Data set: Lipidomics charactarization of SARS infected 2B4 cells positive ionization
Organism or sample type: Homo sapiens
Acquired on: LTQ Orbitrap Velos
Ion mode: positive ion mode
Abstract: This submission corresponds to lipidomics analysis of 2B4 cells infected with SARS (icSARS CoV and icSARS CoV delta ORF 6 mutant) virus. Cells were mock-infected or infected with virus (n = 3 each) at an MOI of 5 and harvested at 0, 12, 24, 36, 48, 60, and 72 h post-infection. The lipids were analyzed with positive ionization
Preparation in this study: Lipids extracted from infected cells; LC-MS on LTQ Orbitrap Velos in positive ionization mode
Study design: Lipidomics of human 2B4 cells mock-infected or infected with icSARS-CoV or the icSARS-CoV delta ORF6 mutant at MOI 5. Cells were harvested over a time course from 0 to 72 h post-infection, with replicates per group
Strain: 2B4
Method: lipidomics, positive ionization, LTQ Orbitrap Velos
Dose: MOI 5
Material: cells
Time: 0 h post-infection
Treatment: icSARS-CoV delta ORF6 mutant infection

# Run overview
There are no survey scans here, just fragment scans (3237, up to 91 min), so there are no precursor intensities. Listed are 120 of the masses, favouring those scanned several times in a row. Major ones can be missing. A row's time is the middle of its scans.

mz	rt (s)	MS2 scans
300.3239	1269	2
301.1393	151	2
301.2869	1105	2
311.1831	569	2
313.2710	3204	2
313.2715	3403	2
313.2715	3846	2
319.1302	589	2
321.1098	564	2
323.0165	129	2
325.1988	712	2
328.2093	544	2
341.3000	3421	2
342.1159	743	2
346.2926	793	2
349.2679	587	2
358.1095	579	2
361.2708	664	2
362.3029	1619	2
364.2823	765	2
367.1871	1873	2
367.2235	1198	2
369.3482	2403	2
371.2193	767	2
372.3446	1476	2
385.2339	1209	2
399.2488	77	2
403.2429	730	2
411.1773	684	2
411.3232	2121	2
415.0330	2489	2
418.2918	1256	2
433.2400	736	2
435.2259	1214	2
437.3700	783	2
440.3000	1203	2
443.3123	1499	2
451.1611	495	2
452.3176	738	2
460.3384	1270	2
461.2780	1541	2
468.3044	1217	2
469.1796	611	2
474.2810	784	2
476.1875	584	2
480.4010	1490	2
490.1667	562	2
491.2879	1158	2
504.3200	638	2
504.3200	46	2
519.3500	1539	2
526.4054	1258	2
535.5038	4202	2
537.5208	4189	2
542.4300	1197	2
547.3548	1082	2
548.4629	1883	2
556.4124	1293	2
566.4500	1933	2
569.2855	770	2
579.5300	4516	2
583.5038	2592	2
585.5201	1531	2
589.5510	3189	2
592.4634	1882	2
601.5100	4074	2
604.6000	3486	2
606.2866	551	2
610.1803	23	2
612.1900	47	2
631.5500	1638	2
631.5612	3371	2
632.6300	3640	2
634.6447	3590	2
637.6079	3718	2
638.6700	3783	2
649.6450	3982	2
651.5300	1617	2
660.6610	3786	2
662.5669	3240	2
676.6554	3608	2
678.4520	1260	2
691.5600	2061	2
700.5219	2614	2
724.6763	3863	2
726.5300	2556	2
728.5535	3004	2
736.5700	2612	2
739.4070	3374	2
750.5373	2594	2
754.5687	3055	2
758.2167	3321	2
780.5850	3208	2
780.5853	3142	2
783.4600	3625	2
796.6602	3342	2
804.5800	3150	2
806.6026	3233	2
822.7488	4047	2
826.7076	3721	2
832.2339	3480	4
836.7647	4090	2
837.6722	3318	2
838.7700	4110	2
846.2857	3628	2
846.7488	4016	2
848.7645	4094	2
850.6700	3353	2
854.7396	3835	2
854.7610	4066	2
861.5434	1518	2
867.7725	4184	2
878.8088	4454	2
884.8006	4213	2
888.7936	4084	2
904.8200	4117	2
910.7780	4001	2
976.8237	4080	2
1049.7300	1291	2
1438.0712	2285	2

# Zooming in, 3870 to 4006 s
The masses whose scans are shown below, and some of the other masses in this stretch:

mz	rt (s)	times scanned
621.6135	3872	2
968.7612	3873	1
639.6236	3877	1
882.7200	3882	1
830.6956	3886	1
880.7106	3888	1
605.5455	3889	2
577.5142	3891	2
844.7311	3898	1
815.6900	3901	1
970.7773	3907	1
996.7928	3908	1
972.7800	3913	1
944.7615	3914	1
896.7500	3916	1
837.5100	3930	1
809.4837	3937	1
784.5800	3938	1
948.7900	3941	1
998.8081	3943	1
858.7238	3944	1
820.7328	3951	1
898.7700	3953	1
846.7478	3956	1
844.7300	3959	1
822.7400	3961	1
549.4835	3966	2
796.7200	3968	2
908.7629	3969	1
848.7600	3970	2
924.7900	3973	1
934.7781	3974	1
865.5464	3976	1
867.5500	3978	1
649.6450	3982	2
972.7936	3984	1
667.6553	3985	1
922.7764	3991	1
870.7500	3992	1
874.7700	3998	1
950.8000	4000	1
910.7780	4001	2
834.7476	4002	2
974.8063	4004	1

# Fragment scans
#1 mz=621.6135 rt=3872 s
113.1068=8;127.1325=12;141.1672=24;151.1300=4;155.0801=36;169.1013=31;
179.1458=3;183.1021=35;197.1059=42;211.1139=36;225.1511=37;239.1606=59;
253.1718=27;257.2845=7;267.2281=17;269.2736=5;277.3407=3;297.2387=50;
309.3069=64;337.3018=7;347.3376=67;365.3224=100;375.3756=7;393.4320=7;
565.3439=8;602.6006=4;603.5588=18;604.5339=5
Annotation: Tentative composition C41H81O3+. A better scan would help confirm this. Some main peaks are unassigned, so the spectrum may be mixed.

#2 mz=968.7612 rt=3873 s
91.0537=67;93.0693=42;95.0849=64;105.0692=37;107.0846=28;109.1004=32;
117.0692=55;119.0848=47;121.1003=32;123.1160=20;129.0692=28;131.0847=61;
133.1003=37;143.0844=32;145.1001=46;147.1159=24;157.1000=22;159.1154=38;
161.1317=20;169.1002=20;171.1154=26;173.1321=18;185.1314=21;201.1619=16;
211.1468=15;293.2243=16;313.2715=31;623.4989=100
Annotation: Lipid: TG 60:12 (C63H98O6, [M+NH4]+).
Annotated peaks:
- 623.4989 = C41H67O4+
- 313.2715 = C19H37O3+
- 293.2243 = C22H29+
- 211.1468 = C16H19+
- 201.1619 = C15H21+
- 185.1314 = C14H17+
- 173.1321 = C13H17+
- 171.1154 = C13H15+
- 169.1002 = C13H13+
- 161.1317 = C12H17+
- 159.1154 = C12H15+
- 157.1000 = C12H13+
- 147.1159 = C11H15+
- 145.1001 = C11H13+
- 143.0844 = C11H11+
- 133.1003 = C10H13+
- 131.0847 = C10H11+
- 129.0692 = C10H9+
- 123.1160 = C9H15+
- 121.1003 = C9H13+
- 119.0848 = C9H11+
- 117.0692 = C9H9+
- 109.1004 = C8H13+
- 107.0846 = C8H11+
- 105.0692 = C8H9+
- 95.0849 = C7H11+
- 93.0693 = C7H9+
- 91.0537 = C7H7+

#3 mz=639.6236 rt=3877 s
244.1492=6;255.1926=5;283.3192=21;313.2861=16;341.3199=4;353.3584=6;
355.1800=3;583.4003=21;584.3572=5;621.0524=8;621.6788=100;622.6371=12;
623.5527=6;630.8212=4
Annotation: Tentative composition C41H83O4+. A better scan would help confirm this. Some main peaks are unassigned, so the spectrum may be mixed.

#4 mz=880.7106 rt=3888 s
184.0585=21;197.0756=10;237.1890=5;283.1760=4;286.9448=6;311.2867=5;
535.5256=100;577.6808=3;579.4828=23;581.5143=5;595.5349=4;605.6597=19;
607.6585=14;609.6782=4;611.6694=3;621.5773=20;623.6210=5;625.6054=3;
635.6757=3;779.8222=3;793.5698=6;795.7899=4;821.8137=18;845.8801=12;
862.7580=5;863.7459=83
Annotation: Tentative composition C52H99NO7P+. A better scan would help confirm this.

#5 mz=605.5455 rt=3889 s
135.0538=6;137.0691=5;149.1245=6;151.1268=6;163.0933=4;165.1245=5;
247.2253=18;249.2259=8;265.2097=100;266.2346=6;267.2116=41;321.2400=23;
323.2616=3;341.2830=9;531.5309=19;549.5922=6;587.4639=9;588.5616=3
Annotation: Ion formula C39H73O4+; adduct and structure open. A better scan would help confirm this.

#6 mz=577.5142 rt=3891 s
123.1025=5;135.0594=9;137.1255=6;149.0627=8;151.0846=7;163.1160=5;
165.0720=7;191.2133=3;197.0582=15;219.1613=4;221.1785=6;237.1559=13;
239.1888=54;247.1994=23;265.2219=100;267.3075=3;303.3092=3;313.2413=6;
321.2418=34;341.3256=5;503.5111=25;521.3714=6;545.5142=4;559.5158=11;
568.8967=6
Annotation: Tentative composition C37H69O4+. A better scan would help confirm this.

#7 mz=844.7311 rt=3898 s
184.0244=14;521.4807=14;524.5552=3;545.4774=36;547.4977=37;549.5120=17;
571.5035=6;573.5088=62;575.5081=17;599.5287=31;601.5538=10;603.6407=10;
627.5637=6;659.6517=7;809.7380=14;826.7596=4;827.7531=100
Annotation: Ion formula C53H98NO6+; adduct and structure open. A better scan would help confirm this.

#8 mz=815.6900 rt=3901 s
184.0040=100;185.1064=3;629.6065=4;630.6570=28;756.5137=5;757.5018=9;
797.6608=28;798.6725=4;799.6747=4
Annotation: Tentative composition C47H96N2O6P+. A better scan would help confirm this.

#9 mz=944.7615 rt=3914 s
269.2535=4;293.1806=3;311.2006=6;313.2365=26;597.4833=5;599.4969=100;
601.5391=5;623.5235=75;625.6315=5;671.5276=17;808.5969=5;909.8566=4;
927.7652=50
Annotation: Ion formula C61H102NO6+; adduct and structure open. Class: Glycerolipids.
Annotated peaks:
- 927.7652 = C61H101NO5+•
- 623.5235 = C41H69NO3+•
- 599.4969 = C39H67O4+
- 597.4833 = C39H65O4+
- 313.2365 = C18H33O4+

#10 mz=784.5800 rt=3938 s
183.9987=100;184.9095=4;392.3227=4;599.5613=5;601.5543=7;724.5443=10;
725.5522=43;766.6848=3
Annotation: Tentatively the lipid PC 36:3 (C44H82NO8P, [M+H]+).
Annotated peaks:
- 183.9987 = C3H7NO6P+

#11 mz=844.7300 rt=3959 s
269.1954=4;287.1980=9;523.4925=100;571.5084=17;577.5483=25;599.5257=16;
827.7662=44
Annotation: Ion formula C51H99NNaO6+; adduct and structure open. Another ion of the same compound would help confirm this.
Annotated peaks:
- 577.5483 = C36H74NaO3+
- 287.1980 = C19H27O2+

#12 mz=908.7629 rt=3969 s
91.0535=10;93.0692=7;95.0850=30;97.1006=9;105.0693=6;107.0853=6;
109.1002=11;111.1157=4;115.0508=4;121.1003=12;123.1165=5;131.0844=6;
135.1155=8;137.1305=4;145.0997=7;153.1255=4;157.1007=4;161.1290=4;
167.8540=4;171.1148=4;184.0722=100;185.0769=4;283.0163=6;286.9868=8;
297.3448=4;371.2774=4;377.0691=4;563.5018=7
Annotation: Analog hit: TG 60:8 | [M+NH4]+ | delta -68.0626 | -C5H8. 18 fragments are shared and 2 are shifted. Likely C58H98O6, observed as [M+NH4]+. The scaffold is a hypothesis.
Annotated peaks:
- 171.1148 = C13H15+
- 157.1007 = C12H13+
- 145.0997 = C11H13+
- 135.1155 = C10H15+
- 131.0844 = C10H11+
- 123.1165 = C9H15+
- 121.1003 = C9H13+
- 111.1157 = C8H15+
- 109.1002 = C8H13+
- 107.0853 = C8H11+
- 105.0693 = C8H9+
- 97.1006 = C7H13+
- 95.0850 = C7H11+
- 93.0692 = C7H9+
- 91.0535 = C7H7+

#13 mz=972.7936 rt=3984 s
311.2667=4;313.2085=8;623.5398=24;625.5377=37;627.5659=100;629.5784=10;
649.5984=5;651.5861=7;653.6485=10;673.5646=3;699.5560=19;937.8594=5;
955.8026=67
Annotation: Tentative composition C63H106NO6+. A better scan would help confirm this.
Annotated peaks:
- 699.5560 = C47H73NO3+•
- 651.5861 = C41H79O5+
- 627.5659 = C42H75O3+
- 625.5377 = C38H73O6+
- 623.5398 = C45H69N+•

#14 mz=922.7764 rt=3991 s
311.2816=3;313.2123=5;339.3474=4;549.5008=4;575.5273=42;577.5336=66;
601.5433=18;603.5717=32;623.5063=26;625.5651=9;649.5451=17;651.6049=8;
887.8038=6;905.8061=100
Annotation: Tentative composition C59H104NO6+.

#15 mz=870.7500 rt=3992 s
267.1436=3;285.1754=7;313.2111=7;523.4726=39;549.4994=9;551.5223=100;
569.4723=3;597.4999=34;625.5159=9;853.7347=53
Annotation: Tentative composition C55H100NO6+.
Annotated peaks:
- 625.5159 = C41H69O4+
- 549.4994 = C39H65O+
- 523.4726 = C36H61NO+•

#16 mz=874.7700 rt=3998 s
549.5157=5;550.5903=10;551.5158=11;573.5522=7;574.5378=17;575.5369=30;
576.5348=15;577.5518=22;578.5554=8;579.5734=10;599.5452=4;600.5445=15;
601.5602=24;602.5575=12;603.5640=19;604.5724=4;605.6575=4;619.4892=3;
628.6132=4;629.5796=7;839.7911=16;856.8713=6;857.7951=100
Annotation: Tentative composition C55H102NO6+. The selected precursor is its M+2 isotope peak.

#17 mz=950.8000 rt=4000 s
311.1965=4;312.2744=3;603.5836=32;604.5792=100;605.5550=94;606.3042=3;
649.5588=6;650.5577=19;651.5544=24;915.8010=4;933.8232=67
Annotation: Tentative composition C61H106NO6+. The selected precursor is its M+2 isotope peak.

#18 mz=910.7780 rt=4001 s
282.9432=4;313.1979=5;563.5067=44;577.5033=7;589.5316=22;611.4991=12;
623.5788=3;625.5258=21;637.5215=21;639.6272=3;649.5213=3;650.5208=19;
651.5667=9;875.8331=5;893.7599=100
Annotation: Tentative composition C58H104NO6+.

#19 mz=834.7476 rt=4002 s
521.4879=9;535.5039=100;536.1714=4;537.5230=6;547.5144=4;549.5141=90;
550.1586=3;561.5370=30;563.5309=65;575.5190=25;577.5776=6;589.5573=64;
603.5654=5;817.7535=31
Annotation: Tentative composition C52H100NO6+.

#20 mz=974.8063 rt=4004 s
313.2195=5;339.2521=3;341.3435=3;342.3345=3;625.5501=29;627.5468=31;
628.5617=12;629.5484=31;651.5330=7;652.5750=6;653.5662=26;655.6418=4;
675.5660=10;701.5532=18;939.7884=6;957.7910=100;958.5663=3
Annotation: Tentative composition C63H108NO6+. A better scan would help confirm this.
Annotated peaks:
- 701.5532 = C43H75NO6+•
- 675.5660 = C46H75O3+
- 653.5662 = C40H77O6+
- 651.5330 = C43H71O4+
- 628.5617 = C41H74NO3+
- 627.5468 = C45H71O+
- 625.5501 = C42H73O3+

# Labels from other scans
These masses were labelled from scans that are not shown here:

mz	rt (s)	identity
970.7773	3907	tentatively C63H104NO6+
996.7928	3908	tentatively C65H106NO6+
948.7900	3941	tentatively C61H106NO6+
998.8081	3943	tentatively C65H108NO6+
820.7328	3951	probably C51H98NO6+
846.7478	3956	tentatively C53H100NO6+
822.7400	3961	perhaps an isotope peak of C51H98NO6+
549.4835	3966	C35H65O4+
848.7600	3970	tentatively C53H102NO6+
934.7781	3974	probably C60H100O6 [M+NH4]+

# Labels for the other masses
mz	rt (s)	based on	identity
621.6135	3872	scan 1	tentatively C41H81O3+ (the spectrum may be mixed)
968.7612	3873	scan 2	TG 60:12, C63H98O6 [M+NH4]+
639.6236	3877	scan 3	tentatively C41H83O4+ (the spectrum may be mixed)
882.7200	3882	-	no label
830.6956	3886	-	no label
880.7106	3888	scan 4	tentatively C52H99NO7P+
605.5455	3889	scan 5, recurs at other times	probably C39H73O4+ (perhaps background, or a peak's tail)
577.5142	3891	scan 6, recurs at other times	tentatively C37H69O4+ (perhaps background, or a peak's tail)
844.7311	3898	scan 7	probably C53H98NO6+
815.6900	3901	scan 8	tentatively C47H96N2O6P+
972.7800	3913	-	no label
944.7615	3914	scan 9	C61H102NO6+
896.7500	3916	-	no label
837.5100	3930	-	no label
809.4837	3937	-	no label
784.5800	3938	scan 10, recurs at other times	tentatively PC 36:3, C44H82NO8P [M+H]+ (perhaps background, or a peak's tail)
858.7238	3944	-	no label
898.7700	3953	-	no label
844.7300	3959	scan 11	probably C51H99NNaO6+
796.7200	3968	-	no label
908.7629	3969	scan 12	probably C58H98O6 [M+NH4]+
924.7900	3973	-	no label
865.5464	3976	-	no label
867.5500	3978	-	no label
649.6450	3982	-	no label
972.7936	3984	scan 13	tentatively C63H106NO6+
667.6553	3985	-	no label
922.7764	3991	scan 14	tentatively C59H104NO6+
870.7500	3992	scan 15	tentatively C55H100NO6+
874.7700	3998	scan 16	perhaps an isotope peak of C55H102NO6+
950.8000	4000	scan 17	perhaps an isotope peak of C61H106NO6+
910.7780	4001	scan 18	tentatively C58H104NO6+
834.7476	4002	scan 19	tentatively C52H100NO6+
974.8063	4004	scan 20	tentatively C63H108NO6+